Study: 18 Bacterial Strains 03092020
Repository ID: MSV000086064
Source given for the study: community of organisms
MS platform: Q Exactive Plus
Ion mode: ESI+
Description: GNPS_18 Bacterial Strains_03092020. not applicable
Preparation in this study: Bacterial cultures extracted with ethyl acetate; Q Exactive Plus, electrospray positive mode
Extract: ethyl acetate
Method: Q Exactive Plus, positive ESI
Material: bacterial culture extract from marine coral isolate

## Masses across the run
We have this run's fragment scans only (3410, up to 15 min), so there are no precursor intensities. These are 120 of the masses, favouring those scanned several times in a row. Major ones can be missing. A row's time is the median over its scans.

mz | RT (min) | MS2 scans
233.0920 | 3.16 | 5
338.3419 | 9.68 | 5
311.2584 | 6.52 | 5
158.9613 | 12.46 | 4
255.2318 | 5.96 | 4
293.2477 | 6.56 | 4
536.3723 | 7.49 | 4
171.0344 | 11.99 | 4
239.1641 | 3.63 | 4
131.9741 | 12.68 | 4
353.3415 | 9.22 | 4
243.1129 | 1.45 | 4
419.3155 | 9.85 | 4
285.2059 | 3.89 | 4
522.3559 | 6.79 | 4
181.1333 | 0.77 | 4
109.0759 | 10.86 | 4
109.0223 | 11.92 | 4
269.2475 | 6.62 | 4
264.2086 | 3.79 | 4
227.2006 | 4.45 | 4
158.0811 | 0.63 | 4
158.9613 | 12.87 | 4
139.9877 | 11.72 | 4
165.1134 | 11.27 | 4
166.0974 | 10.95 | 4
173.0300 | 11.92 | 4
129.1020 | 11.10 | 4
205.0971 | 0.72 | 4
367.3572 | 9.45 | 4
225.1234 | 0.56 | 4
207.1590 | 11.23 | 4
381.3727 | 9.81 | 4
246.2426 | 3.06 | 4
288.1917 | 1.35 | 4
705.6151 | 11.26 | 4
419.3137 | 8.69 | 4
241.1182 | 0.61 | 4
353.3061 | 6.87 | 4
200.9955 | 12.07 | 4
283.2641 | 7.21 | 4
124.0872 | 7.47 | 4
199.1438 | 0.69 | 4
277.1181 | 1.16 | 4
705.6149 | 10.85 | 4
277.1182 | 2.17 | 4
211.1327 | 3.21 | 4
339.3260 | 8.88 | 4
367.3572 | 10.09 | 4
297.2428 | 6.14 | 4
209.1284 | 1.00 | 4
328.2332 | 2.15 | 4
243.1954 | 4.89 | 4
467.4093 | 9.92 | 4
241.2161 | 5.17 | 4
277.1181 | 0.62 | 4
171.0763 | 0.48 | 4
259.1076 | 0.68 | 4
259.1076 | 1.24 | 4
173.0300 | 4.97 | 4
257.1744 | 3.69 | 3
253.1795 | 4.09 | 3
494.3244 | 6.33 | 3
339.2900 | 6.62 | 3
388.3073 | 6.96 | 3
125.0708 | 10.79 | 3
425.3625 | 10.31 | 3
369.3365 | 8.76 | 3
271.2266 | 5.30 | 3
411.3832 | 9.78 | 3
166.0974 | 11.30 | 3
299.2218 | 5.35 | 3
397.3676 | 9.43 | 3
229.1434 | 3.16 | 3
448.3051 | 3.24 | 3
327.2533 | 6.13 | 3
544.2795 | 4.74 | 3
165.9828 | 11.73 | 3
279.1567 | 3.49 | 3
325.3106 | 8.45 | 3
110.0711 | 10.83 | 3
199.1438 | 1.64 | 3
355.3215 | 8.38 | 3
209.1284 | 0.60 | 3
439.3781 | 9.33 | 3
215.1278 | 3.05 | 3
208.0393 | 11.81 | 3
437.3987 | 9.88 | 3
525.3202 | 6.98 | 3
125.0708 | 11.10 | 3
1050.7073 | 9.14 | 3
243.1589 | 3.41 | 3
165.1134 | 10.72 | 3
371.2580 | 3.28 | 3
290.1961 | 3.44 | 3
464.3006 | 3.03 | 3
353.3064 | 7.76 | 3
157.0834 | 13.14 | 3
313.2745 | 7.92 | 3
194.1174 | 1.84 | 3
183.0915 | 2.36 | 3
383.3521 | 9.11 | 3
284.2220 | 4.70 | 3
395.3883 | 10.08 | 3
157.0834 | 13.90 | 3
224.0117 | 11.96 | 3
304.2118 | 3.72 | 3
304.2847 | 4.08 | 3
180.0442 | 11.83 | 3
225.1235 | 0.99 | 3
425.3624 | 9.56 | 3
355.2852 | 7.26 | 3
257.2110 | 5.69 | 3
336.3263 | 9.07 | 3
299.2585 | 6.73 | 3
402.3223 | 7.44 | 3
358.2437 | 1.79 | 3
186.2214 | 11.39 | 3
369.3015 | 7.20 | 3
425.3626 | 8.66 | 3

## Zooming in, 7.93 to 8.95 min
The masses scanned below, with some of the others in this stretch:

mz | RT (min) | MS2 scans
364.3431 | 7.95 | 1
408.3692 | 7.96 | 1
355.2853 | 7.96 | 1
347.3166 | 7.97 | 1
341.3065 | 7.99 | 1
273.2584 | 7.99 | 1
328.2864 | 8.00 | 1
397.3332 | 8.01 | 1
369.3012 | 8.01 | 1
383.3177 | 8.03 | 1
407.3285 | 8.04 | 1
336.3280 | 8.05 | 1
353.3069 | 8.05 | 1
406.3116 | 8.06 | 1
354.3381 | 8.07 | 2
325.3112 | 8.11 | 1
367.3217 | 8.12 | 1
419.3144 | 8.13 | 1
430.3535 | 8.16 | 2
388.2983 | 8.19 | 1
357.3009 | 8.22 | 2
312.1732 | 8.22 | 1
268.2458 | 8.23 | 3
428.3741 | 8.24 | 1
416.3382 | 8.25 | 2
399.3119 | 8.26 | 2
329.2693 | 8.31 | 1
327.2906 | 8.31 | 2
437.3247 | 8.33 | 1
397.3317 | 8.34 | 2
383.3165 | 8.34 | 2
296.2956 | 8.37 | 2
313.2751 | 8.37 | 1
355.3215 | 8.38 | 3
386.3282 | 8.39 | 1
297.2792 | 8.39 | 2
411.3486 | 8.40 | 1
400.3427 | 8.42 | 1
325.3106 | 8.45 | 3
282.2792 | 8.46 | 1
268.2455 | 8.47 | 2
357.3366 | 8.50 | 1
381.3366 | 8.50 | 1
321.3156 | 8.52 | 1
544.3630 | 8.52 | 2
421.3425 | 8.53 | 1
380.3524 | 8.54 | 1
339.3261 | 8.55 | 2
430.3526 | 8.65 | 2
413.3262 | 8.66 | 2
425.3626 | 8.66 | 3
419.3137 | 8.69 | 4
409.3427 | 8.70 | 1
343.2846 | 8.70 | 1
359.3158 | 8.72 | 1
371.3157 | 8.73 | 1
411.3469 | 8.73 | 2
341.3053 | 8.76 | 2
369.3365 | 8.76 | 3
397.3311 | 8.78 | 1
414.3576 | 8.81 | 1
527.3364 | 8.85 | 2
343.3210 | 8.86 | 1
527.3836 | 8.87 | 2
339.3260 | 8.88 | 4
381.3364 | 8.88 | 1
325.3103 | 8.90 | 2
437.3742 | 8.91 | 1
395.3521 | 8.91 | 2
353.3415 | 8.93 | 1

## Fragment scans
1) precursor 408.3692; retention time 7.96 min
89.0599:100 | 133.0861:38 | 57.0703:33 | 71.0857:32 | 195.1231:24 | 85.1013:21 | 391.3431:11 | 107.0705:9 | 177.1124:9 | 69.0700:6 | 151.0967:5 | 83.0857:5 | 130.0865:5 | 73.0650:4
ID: Tentatively 2-[2-[2-(2-tetradecoxyethoxy)ethoxy]ethoxy]ethanol, CCCCCCCCCCCCCCOCCOCCOCCOCCO or a related isomer (C22H46O5, [M+NH4]+).
Fragment ions:
  391.3431: C22H47O5+
  195.1231: C8H19O5+
  151.0967: C6H15O4+
  107.0705: C4H11O3+
  85.1013: C6H13+
  83.0857: C6H11+
  73.0650: C4H9O+
  71.0857: C5H11+
  69.0700: C5H9+
  57.0703: C4H9+

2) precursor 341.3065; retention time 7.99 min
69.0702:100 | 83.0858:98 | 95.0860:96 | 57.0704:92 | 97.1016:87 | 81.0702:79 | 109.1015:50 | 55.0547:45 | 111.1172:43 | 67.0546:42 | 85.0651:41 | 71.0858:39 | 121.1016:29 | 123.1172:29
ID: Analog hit: FA 22:1 | [M+H]+ | delta +1.9793 | +O -CH2. That gives C21H40O3 ([M+H]+).
Fragment ions:
  123.1172: C9H15+
  111.1172: C8H15+
  109.1015: C8H13+
  97.1016: C7H13+
  95.0860: C7H11+
  85.0651: C5H9O+
  83.0858: C6H11+
  81.0702: C6H9+
  71.0858: C5H11+
  69.0702: C5H9+
  67.0546: C5H7+
  57.0704: C4H9+
  55.0547: C4H7+

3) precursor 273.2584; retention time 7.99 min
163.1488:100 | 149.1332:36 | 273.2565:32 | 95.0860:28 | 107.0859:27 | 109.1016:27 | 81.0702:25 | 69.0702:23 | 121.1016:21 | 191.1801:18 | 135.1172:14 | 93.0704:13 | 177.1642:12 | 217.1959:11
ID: Composition C20H33+; not identified further.
Fragment ions:
  273.2565: C20H33+ (precursor)
  217.1959: C16H25+
  191.1801: C14H23+
  177.1642: C13H21+
  163.1488: C12H19+
  149.1332: C11H17+
  135.1172: C10H15+
  109.1016: C8H13+
  107.0859: C8H11+
  95.0860: C7H11+
  93.0704: C7H9+
  81.0702: C6H9+
  69.0702: C5H9+

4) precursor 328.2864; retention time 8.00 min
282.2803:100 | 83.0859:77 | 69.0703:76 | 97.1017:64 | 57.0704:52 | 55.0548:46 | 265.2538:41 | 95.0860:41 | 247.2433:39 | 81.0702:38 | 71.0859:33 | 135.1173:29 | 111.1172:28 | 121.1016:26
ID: Ion C19H38NO3+, likely [M+H]+ of C19H37NO3; structure open.
Fragment ions:
  282.2803: C18H36NO+
  265.2538: C18H33O+
  247.2433: C18H31+
  135.1173: C10H15+
  111.1172: C8H15+
  97.1017: C7H13+
  95.0860: C7H11+
  83.0859: C6H11+
  81.0702: C6H9+
  71.0859: C5H11+
  69.0703: C5H9+
  57.0704: C4H9+
  55.0548: C4H7+

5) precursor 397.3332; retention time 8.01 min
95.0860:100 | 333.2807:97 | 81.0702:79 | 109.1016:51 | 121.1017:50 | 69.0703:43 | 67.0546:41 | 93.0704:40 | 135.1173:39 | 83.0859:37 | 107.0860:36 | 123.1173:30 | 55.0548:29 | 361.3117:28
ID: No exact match. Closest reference: FA 22:1 ([M+H]+ 339.3258), shifted by +58.0055 (+C2H2O2). Likely C24H44O4, observed as [M+H]+. The link is tentative.
Fragment ions:
  361.3117: C24H41O2+
  135.1173: C10H15+
  123.1173: C9H15+
  109.1016: C8H13+
  107.0860: C8H11+
  95.0860: C7H11+
  93.0704: C7H9+
  83.0859: C6H11+
  81.0702: C6H9+
  69.0703: C5H9+
  67.0546: C5H7+
  55.0548: C4H7+

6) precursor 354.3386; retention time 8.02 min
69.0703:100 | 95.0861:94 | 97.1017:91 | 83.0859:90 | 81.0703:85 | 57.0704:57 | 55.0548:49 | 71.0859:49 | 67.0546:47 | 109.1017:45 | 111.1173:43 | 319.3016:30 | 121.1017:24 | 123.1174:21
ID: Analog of FA 22:1 amide; mass difference +15.9949, +O. Formula C22H43NO2, [M+H]+. Reads as an extra oxygen (hydroxylated or oxidized form). Treat the relationship as a lead only.
Fragment ions:
  319.3016: C22H39O+
  123.1174: C9H15+
  111.1173: C8H15+
  109.1017: C8H13+
  97.1017: C7H13+
  95.0861: C7H11+
  83.0859: C6H11+
  81.0703: C6H9+
  71.0859: C5H11+
  69.0703: C5H9+
  67.0546: C5H7+
  57.0704: C4H9+
  55.0548: C4H7+

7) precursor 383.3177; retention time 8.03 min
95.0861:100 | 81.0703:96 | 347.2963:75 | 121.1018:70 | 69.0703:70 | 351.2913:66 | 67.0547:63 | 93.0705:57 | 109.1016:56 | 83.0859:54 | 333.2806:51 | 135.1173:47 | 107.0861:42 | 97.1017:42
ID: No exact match. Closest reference: FA 18:1;O methyl ester ([M+H-H2O]+ 295.2632), shifted by +88.0524 (+C4H8O2). That gives C23H43O4+. The scaffold is a hypothesis.
Fragment ions:
  351.2913: C22H39O3+
  333.2806: C22H37O2+
  135.1173: C10H15+
  109.1016: C8H13+
  107.0861: C8H11+
  97.1017: C7H13+
  95.0861: C7H11+
  93.0705: C7H9+
  83.0859: C6H11+
  81.0703: C6H9+
  69.0703: C5H9+
  67.0547: C5H7+

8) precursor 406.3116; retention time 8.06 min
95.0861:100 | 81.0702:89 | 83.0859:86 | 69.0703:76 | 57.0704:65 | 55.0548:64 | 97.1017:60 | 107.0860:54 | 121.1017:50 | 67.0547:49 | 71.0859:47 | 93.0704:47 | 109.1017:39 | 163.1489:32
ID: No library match. Candidate ion formulas, none certain: C28H40NO+ 0.86. The first would be C28H39NO as [M+H]+. Assuming C28H40NO+: peaks explained: 163.1489 C12H19+, 109.1017 C8H13+, 107.0860 C8H11+, 97.1017 C7H13+, 95.0861 C7H11+, 93.0704 C7H9+, 83.0859 C6H11+, 81.0702 C6H9+, 71.0859 C5H11+, 69.0703 C5H9+, 67.0547 C5H7+, 57.0704 C4H9+, 55.0548 C4H7+.

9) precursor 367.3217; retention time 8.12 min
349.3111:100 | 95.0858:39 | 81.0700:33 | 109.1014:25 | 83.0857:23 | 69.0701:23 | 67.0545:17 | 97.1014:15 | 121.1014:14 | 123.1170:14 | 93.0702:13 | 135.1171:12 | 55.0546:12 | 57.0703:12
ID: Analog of FA 22:1; mass difference +27.9949, +CO. So [M+H]+ of C23H42O3. Treat the relationship as a lead only.
Fragment ions:
  349.3111: C23H41O2+
  135.1171: C10H15+
  123.1170: C9H15+
  109.1014: C8H13+
  97.1014: C7H13+
  95.0858: C7H11+
  93.0702: C7H9+
  83.0857: C6H11+
  81.0700: C6H9+
  69.0701: C5H9+
  67.0545: C5H7+
  57.0703: C4H9+
  55.0546: C4H7+

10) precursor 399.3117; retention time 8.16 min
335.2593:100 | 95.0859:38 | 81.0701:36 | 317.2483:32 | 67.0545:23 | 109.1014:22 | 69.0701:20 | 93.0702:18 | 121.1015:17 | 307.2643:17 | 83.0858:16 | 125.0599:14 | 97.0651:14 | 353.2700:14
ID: Ion C23H43O5+, likely [M+H]+ of C23H42O5; structure open.
Ranked candidates for C23H42O5 [M+H]+:
  CCCCCCCCCCCCCCCC1(OC)C=CC(CC(=O)OC)OO1, p=0.43
  none of these, p=0.57
Fragment ions:
  353.2700: C21H37O4+
  335.2593: C21H35O3+
  317.2483: C21H33O2+
  307.2643: C20H35O2+
  125.0599: C7H9O2+
  109.1014: C8H13+
  97.0651: C6H9O+
  95.0859: C7H11+
  93.0702: C7H9+
  83.0858: C6H11+
  81.0701: C6H9+
  69.0701: C5H9+
  67.0545: C5H7+

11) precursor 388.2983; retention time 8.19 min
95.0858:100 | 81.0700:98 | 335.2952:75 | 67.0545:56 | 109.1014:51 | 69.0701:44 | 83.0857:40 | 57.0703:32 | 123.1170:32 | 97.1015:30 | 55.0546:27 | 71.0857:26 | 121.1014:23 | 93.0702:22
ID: Best ion formula, uncertain: C22H43ClNO2+.
Fragment ions:
  123.1170: C9H15+
  109.1014: C8H13+
  97.1015: C7H13+
  95.0858: C7H11+
  93.0702: C7H9+
  83.0857: C6H11+
  81.0700: C6H9+
  71.0857: C5H11+
  69.0701: C5H9+
  67.0545: C5H7+
  57.0703: C4H9+
  55.0546: C4H7+

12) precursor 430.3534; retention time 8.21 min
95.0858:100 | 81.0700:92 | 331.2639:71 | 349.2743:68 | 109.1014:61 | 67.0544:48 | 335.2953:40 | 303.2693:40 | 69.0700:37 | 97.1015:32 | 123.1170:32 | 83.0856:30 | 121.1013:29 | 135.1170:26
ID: Ion C24H48NO5+, likely [M+NH4]+ of C24H44O5; structure open.
Fragment ions:
  349.2743: C22H37O3+
  335.2953: C22H39O2+
  331.2639: C22H35O2+
  303.2693: C21H35O+
  135.1170: C10H15+
  123.1170: C9H15+
  109.1014: C8H13+
  97.1015: C7H13+
  95.0858: C7H11+
  83.0856: C6H11+
  81.0700: C6H9+
  69.0700: C5H9+
  67.0544: C5H7+

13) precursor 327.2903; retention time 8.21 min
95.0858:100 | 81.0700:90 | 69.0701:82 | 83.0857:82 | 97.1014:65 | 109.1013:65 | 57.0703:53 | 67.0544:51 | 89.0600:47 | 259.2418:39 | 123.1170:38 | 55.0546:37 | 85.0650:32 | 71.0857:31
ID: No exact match. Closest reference: MG 18:1 ([M+H-H2O]+ 339.2894), shifted by -12.0000 (-C). Ion formula C20H39O3+. The scaffold is a hypothesis.
Fragment ions:
  123.1170: C9H15+
  109.1013: C8H13+
  97.1014: C7H13+
  95.0858: C7H11+
  85.0650: C5H9O+
  83.0857: C6H11+
  81.0700: C6H9+
  71.0857: C5H11+
  69.0701: C5H9+
  67.0544: C5H7+
  57.0703: C4H9+
  55.0546: C4H7+

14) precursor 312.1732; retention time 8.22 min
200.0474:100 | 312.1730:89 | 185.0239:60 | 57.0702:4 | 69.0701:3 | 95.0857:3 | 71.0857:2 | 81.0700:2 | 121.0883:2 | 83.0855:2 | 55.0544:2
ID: Best ion formula, uncertain: C17H27ClNO2+.
Ranked candidates for C17H26ClNO2 [M+H]+:
  2-ethylhexyl 2-chloro-6-propan-2-ylpyridine-4-carboxylate, CCCCC(CC)COC(=O)c1cc(Cl)nc(C(C)C)c1, p=0.19
  octyl 2-chloro-6-propan-2-ylpyridine-4-carboxylate, CCCCCCCCOC(=O)c1cc(Cl)nc(C(C)C)c1, p=0.14
  2-ethylhexyl 3-chloro-4-(dimethylamino)benzoate, CCCCC(CC)COC(=O)c1ccc(N(C)C)c(Cl)c1, p=0.09
  octan-2-yl 2-chloro-6-propan-2-ylpyridine-4-carboxylate, CCCCCCC(C)OC(=O)c1cc(Cl)nc(C(C)C)c1, p=0.05
  none of these, p=0.53
Fragment ions:
  312.1730: C17H27ClNO2+ (precursor)
  200.0474: C9H11ClNO2+
  185.0239: C8H8ClNO2+•

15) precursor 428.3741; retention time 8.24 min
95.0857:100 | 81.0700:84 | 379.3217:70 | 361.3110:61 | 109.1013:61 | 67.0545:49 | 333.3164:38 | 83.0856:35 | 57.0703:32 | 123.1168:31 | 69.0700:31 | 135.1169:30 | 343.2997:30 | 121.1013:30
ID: Composition C25H50NO4+; not identified further.
Fragment ions:
  379.3217: C24H43O3+
  361.3110: C24H41O2+
  343.2997: C24H39O+
  333.3164: C23H41O+
  135.1169: C10H15+
  123.1168: C9H15+
  109.1013: C8H13+
  95.0857: C7H11+
  83.0856: C6H11+
  81.0700: C6H9+
  69.0700: C5H9+
  67.0545: C5H7+
  57.0703: C4H9+

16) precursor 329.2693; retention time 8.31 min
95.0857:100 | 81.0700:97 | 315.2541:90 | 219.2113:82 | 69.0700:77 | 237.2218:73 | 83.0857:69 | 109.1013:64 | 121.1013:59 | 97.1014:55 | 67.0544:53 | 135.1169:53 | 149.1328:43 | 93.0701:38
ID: Ion C19H37O4+, likely [M+H]+ of C19H36O4; structure open.
Fragment ions:
  315.2541: C18H35O4+
  237.2218: C16H29O+
  219.2113: C16H27+
  149.1328: C11H17+
  135.1169: C10H15+
  109.1013: C8H13+
  97.1014: C7H13+
  95.0857: C7H11+
  93.0701: C7H9+
  83.0857: C6H11+
  81.0700: C6H9+
  69.0700: C5H9+
  67.0544: C5H7+

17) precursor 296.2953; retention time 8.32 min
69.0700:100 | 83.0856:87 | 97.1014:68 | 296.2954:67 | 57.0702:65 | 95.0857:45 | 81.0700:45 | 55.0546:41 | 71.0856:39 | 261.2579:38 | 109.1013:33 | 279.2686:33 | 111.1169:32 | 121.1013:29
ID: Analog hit: FA 22:1 amide | [M+H]+ | delta -42.0470 | -C3H6. That gives C19H37NO ([M+H]+). Reads as C3H6 fewer (shorter chain).
Fragment ions:
  296.2954: C19H38NO+ (precursor)
  279.2686: C19H35O+
  261.2579: C19H33+
  111.1169: C8H15+
  109.1013: C8H13+
  97.1014: C7H13+
  95.0857: C7H11+
  83.0856: C6H11+
  81.0700: C6H9+
  71.0856: C5H11+
  69.0700: C5H9+
  57.0702: C4H9+
  55.0546: C4H7+

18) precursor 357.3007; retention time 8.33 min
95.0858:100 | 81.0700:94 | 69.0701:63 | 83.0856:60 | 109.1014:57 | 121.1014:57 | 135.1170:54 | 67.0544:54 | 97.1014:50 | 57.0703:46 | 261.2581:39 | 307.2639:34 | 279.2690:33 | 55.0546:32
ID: Lipid MG 18:1 (C21H40O4, [M+H]+); chains and positions are not fixed.
Fragment ions:
  307.2639: C20H35O2+
  279.2690: C19H35O+
  261.2581: C19H33+
  135.1170: C10H15+
  109.1014: C8H13+
  97.1014: C7H13+
  95.0858: C7H11+
  83.0856: C6H11+
  81.0700: C6H9+
  69.0701: C5H9+
  67.0544: C5H7+
  57.0703: C4H9+
  55.0546: C4H7+

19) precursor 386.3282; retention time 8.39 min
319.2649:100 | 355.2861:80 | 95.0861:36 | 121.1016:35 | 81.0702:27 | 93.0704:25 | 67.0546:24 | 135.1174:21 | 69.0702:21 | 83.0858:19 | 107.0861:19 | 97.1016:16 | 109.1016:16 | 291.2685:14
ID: Ion C22H44NO4+, likely [M+NH4]+ of C22H40O4; structure open.
Fragment ions:
  355.2861: C21H39O4+
  319.2649: C21H35O2+
  291.2685: C20H35O+
  135.1174: C10H15+
  109.1016: C8H13+
  107.0861: C8H11+
  97.1016: C7H13+
  95.0861: C7H11+
  93.0704: C7H9+
  83.0858: C6H11+
  81.0702: C6H9+
  69.0702: C5H9+
  67.0546: C5H7+

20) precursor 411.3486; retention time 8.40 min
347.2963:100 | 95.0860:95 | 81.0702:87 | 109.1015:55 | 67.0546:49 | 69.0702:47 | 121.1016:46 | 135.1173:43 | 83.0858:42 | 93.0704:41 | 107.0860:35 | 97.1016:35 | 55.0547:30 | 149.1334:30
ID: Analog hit: MG 24:1 | [M+H]+ | delta -30.0470 | -C2H6. Likely C25H46O4, observed as [M+H]+. The link is tentative.
Fragment ions:
  149.1334: C11H17+
  135.1173: C10H15+
  109.1015: C8H13+
  107.0860: C8H11+
  97.1016: C7H13+
  95.0860: C7H11+
  93.0704: C7H9+
  83.0858: C6H11+
  81.0702: C6H9+
  69.0702: C5H9+
  67.0546: C5H7+
  55.0547: C4H7+

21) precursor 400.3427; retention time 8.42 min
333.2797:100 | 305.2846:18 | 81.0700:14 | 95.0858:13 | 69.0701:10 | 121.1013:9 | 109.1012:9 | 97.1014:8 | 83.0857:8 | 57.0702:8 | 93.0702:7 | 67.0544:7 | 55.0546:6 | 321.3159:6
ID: Composition C23H46NO4+; not identified further.
Fragment ions:
  333.2797: C22H37O2+
  321.3159: C22H41O+
  305.2846: C21H37O+
  109.1012: C8H13+
  97.1014: C7H13+
  95.0858: C7H11+
  93.0702: C7H9+
  83.0857: C6H11+
  81.0700: C6H9+
  69.0701: C5H9+
  67.0544: C5H7+
  57.0702: C4H9+
  55.0546: C4H7+

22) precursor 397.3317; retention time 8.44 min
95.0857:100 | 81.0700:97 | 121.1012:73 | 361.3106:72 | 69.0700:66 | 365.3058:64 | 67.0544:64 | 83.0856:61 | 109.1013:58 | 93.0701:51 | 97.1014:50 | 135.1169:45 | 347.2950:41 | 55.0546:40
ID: Composition C24H45O4+; not identified further.
Fragment ions:
  365.3058: C23H41O3+
  361.3106: C24H41O2+
  347.2950: C23H39O2+
  135.1169: C10H15+
  109.1013: C8H13+
  97.1014: C7H13+
  95.0857: C7H11+
  93.0701: C7H9+
  83.0856: C6H11+
  81.0700: C6H9+
  69.0700: C5H9+
  67.0544: C5H7+
  55.0546: C4H7+

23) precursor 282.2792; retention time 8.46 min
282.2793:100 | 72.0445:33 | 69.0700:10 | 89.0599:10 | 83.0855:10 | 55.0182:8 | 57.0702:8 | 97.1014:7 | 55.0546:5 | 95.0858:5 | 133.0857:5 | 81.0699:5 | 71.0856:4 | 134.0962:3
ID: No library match. No confident formula. Small ions: 97.1014 C7H13+, 95.0858 C7H11+, 83.0855 C6H11+, 81.0699 C6H9+, 72.0445 C3H6NO+, 71.0856 C5H11+, 69.0700 C5H9+, 57.0702 C4H9+, 55.0546 C4H7+, 55.0182 C3H3O+.

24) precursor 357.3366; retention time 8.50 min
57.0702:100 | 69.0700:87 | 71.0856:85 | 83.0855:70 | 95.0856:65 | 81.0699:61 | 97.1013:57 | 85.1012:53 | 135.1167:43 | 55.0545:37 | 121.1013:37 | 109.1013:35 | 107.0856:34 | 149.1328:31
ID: Ion C22H45O3+, likely [M+H]+ of C22H44O3; structure open. Class: Fatty Acyls.
Fragment ions:
  149.1328: C11H17+
  135.1167: C10H15+
  109.1013: C8H13+
  107.0856: C8H11+
  97.1013: C7H13+
  95.0856: C7H11+
  85.1012: C6H13+
  83.0855: C6H11+
  81.0699: C6H9+
  71.0856: C5H11+
  69.0700: C5H9+
  57.0702: C4H9+
  55.0545: C4H7+

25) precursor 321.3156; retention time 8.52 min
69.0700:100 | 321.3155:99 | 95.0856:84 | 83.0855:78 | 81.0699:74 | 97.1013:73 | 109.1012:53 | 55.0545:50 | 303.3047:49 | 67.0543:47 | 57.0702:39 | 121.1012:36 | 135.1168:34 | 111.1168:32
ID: Comes out with scan 24, and together they fit one molecule, C22H44O3, as [M+H]+ there and [M+H-2H2O]+ here. So this ion is probably C22H41O+.
Fragment ions:
  321.3155: C22H41O+ (precursor)
  303.3047: C22H39+
  135.1168: C10H15+
  111.1168: C8H15+
  109.1012: C8H13+
  97.1013: C7H13+
  95.0856: C7H11+
  83.0855: C6H11+
  81.0699: C6H9+
  69.0700: C5H9+
  67.0543: C5H7+
  57.0702: C4H9+
  55.0545: C4H7+

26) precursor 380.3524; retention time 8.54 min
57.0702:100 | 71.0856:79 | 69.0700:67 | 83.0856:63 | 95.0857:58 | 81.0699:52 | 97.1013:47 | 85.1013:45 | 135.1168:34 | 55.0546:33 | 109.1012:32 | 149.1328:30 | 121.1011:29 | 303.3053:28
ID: Best ion formula, uncertain: C24H46NO2+. This ion alone may not settle the call.
Fragment ions:
  303.3053: C22H39+
  149.1328: C11H17+
  135.1168: C10H15+
  109.1012: C8H13+
  97.1013: C7H13+
  95.0857: C7H11+
  85.1013: C6H13+
  83.0856: C6H11+
  81.0699: C6H9+
  71.0856: C5H11+
  69.0700: C5H9+
  57.0702: C4H9+
  55.0546: C4H7+

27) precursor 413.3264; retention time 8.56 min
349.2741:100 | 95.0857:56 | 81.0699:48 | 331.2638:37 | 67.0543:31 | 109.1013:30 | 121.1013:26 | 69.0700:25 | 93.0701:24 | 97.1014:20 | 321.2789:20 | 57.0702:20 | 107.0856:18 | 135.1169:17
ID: Ion C24H45O5+, likely [M+H]+ of C24H44O5; structure open.
Ranked candidates for C24H44O5 [M+H]+:
  CCCCCCCCCCCCCCCCC1(OC)C=CC(CC(=O)OC)OO1, p=0.28
  none of these, p=0.72
Fragment ions:
  349.2741: C22H37O3+
  331.2638: C22H35O2+
  321.2789: C21H37O2+
  135.1169: C10H15+
  109.1013: C8H13+
  107.0856: C8H11+
  97.1014: C7H13+
  95.0857: C7H11+
  93.0701: C7H9+
  81.0699: C6H9+
  69.0700: C5H9+
  67.0543: C5H7+
  57.0702: C4H9+

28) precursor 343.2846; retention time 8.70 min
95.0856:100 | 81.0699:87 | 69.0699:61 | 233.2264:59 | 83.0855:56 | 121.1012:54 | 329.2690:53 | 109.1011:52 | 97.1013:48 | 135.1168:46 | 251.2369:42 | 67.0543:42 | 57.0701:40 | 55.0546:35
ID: Ion C20H39O4+, likely [M+H]+ of C20H38O4; structure open.
Fragment ions:
  329.2690: C19H37O4+
  251.2369: C17H31O+
  233.2264: C17H29+
  135.1168: C10H15+
  109.1011: C8H13+
  97.1013: C7H13+
  95.0856: C7H11+
  83.0855: C6H11+
  81.0699: C6H9+
  69.0699: C5H9+
  67.0543: C5H7+
  57.0701: C4H9+
  55.0546: C4H7+

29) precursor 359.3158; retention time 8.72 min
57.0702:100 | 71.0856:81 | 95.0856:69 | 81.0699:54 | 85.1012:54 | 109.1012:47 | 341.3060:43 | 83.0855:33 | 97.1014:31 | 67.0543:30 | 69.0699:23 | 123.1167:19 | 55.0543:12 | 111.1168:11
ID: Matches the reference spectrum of MG 18:0: C21H42O4, ion [M+H]+.
Fragment ions:
  341.3060: C21H41O3+
  123.1167: C9H15+
  111.1168: C8H15+
  109.1012: C8H13+
  97.1014: C7H13+
  95.0856: C7H11+
  85.1012: C6H13+
  83.0855: C6H11+
  81.0699: C6H9+
  71.0856: C5H11+
  69.0699: C5H9+
  67.0543: C5H7+
  57.0702: C4H9+
  55.0543: C4H7+

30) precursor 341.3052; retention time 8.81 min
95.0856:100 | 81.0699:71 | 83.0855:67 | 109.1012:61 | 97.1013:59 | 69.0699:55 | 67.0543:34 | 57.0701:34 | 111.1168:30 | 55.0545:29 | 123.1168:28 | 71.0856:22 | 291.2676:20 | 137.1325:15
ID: Elutes with scan 29, and the two masses fit one molecule, C21H42O4, as [M+H]+ there and [M+H-H2O]+ here. The ion is then C21H41O3+.
Ranked candidates for C21H40O3 [M+H]+:
  (2-heptadec-8-enyl-1,3-dioxolan-4-yl)methanol, CCCCCCCCC=CCCCCCCCC1OCC(CO)O1, p=0.09
  none of these, p=0.91
Fragment ions:
  291.2676: C20H35O+
  137.1325: C10H17+
  123.1168: C9H15+
  111.1168: C8H15+
  109.1012: C8H13+
  97.1013: C7H13+
  95.0856: C7H11+
  83.0855: C6H11+
  81.0699: C6H9+
  71.0856: C5H11+
  69.0699: C5H9+
  67.0543: C5H7+
  57.0701: C4H9+
  55.0545: C4H7+

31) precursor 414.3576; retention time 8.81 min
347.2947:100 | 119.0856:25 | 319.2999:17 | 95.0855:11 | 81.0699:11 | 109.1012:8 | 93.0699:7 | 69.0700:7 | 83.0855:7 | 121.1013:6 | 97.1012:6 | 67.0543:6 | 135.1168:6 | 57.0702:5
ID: Ion C24H48NO4+, likely [M+NH4]+ of C24H44O4; structure open.
Fragment ions:
  347.2947: C23H39O2+
  319.2999: C22H39O+
  135.1168: C10H15+
  119.0856: C9H11+
  109.1012: C8H13+
  97.1012: C7H13+
  95.0855: C7H11+
  93.0699: C7H9+
  83.0855: C6H11+
  81.0699: C6H9+
  69.0700: C5H9+
  67.0543: C5H7+
  57.0702: C4H9+

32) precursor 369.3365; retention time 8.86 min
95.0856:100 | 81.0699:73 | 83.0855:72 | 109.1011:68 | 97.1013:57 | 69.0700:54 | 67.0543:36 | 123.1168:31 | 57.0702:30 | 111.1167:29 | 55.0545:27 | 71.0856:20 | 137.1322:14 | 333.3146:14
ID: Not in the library, but it fragments like FA 22:1 offset by +30.0106 = +CH2O. So [M+H]+ of C23H44O3.
Fragment ions:
  333.3146: C23H41O+
  137.1322: C10H17+
  123.1168: C9H15+
  111.1167: C8H15+
  109.1011: C8H13+
  97.1013: C7H13+
  95.0856: C7H11+
  83.0855: C6H11+
  81.0699: C6H9+
  71.0856: C5H11+
  69.0700: C5H9+
  67.0543: C5H7+
  57.0702: C4H9+
  55.0545: C4H7+

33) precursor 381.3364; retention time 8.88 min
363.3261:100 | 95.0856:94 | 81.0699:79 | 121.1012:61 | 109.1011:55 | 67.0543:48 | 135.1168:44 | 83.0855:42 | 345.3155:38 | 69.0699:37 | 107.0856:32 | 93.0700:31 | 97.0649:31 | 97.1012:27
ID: Composition C24H45O3+; not identified further.
Fragment ions:
  363.3261: C24H43O2+
  345.3155: C24H41O+
  135.1168: C10H15+
  109.1011: C8H13+
  107.0856: C8H11+
  97.1012: C7H13+
  97.0649: C6H9O+
  95.0856: C7H11+
  93.0700: C7H9+
  83.0855: C6H11+
  81.0699: C6H9+
  69.0699: C5H9+
  67.0543: C5H7+

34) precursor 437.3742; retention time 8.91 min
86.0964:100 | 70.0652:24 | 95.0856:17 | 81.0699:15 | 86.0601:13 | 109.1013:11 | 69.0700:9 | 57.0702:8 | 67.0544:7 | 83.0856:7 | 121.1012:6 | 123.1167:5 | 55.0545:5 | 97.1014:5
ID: Best ion formula, uncertain: C26H49N2O3+. Class: Carboxylic acids and derivatives.
Fragment ions:
  123.1167: C9H15+
  109.1013: C8H13+
  97.1014: C7H13+
  95.0856: C7H11+
  86.0964: C5H12N+
  86.0601: C4H8NO+
  83.0856: C6H11+
  81.0699: C6H9+
  70.0652: C4H8N+
  69.0700: C5H9+
  67.0544: C5H7+
  57.0702: C4H9+
  55.0545: C4H7+

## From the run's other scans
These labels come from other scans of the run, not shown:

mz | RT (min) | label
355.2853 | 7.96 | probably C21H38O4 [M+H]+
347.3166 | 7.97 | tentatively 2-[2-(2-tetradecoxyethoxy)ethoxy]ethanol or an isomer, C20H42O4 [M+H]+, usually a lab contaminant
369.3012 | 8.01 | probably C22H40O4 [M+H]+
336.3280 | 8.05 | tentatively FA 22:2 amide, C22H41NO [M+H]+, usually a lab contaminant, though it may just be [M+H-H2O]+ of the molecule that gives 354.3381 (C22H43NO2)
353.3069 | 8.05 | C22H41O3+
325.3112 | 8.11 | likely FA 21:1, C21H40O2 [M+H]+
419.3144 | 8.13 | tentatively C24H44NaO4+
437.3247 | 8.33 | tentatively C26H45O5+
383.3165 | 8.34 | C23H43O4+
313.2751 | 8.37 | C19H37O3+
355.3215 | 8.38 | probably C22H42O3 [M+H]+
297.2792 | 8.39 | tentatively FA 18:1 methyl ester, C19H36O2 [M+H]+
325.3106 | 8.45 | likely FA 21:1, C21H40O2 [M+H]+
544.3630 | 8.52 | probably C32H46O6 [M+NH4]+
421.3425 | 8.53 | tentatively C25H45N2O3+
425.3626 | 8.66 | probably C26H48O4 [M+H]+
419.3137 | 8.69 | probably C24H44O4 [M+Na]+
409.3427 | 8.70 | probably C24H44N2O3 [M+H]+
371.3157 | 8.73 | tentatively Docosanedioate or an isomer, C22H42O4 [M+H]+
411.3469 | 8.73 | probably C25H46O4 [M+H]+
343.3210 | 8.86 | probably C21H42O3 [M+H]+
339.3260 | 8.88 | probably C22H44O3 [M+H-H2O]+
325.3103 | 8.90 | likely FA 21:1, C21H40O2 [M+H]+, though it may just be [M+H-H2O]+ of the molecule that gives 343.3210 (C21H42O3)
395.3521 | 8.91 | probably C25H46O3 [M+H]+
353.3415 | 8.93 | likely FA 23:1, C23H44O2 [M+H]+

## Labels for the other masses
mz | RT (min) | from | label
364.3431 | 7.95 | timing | probably [M+NH4]+ of the molecule that gives 347.3166 (tentatively 2-[2-(2-tetradecoxyethoxy)ethoxy]ethanol or an isomer), usually a lab contaminant
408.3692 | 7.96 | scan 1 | tentatively 2-[2-[2-(2-tetradecoxyethoxy)ethoxy]ethoxy]ethanol or an isomer, C22H46O5 [M+NH4]+, usually a lab contaminant
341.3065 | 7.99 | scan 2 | probably C21H40O3 [M+H]+
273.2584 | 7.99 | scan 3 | C20H33+
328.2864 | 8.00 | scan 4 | probably C19H37NO3 [M+H]+
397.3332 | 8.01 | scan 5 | probably C24H44O4 [M+H]+
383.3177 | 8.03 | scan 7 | C23H43O4+
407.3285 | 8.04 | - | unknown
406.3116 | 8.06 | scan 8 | unknown
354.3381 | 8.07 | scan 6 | probably C22H43NO2 [M+H]+
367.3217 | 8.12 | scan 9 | probably C23H42O3 [M+H]+
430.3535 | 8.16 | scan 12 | probably C24H44O5 [M+NH4]+
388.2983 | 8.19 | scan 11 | tentatively C22H43ClNO2+
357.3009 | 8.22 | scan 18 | MG 18:1, C21H40O4 [M+H]+
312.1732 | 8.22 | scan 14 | tentatively C17H27ClNO2+
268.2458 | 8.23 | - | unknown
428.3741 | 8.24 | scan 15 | C25H50NO4+
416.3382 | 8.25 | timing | probably [M+NH4]+ of the molecule that gives 399.3119 (C23H42O5)
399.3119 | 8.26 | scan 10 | probably C23H42O5 [M+H]+
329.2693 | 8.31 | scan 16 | probably C19H36O4 [M+H]+
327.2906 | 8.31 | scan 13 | C20H39O3+
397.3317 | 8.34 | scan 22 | C24H45O4+
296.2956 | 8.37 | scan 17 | probably C19H37NO [M+H]+
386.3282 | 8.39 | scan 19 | probably C22H40O4 [M+NH4]+
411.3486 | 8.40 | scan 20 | probably C25H46O4 [M+H]+
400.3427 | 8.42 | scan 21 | C23H46NO4+
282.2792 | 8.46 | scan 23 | unknown
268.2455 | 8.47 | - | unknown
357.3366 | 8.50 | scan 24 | probably C22H44O3 [M+H]+
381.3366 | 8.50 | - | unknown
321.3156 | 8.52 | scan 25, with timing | probably [M+H-2H2O]+ of the molecule that gives 357.3366 (C22H44O3)
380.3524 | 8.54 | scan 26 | tentatively C24H46NO2+
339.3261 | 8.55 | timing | probably [M+H-H2O]+ of the molecule that gives 357.3366 (C22H44O3)
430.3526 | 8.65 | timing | probably [M+NH4]+ of the molecule that gives 413.3262 (C24H44O5)
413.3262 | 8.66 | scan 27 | probably C24H44O5 [M+H]+
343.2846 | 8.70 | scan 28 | probably C20H38O4 [M+H]+
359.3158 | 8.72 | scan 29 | putatively MG 18:0, C21H42O4 [M+H]+
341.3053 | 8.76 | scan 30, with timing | probably [M+H-H2O]+ of the molecule that gives 359.3158 (putatively MG 18:0)
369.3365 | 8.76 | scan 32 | probably C23H44O3 [M+H]+
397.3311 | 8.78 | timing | probably [M+H]+ of the molecule that gives 414.3576 (C24H44O4)
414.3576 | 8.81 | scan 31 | probably C24H44O4 [M+NH4]+
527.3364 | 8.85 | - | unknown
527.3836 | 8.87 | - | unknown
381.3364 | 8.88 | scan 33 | C24H45O3+
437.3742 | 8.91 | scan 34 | tentatively C26H49N2O3+

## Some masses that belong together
- At 7.97 min, 2 masses probably come from one molecule, tentatively 2-[2-(2-tetradecoxyethoxy)ethoxy]ethanol or an isomer (C20H42O4), usually a lab contaminant: 347.3166 [M+H]+ and 364.3431 [M+NH4]+.
- At 8.26 min, 2 masses probably come from one molecule, C23H42O5: 399.3119 [M+H]+ and 416.3382 [M+NH4]+.
- At 8.50 min, 3 masses probably come from one molecule, C22H44O3: 357.3366 [M+H]+, 339.3261 [M+H-H2O]+ and 321.3156 [M+H-2H2O]+.
- At 8.66 min, 2 masses probably come from one molecule, C24H44O5: 413.3262 [M+H]+ and 430.3526 [M+NH4]+.
- At 8.72 min, 2 masses probably come from one molecule, putatively MG 18:0 (C21H42O4): 359.3158 [M+H]+ and 341.3053 [M+H-H2O]+.
- At 8.81 min, 2 masses probably come from one molecule, C24H44O4: 414.3576 [M+NH4]+ and 397.3311 [M+H]+.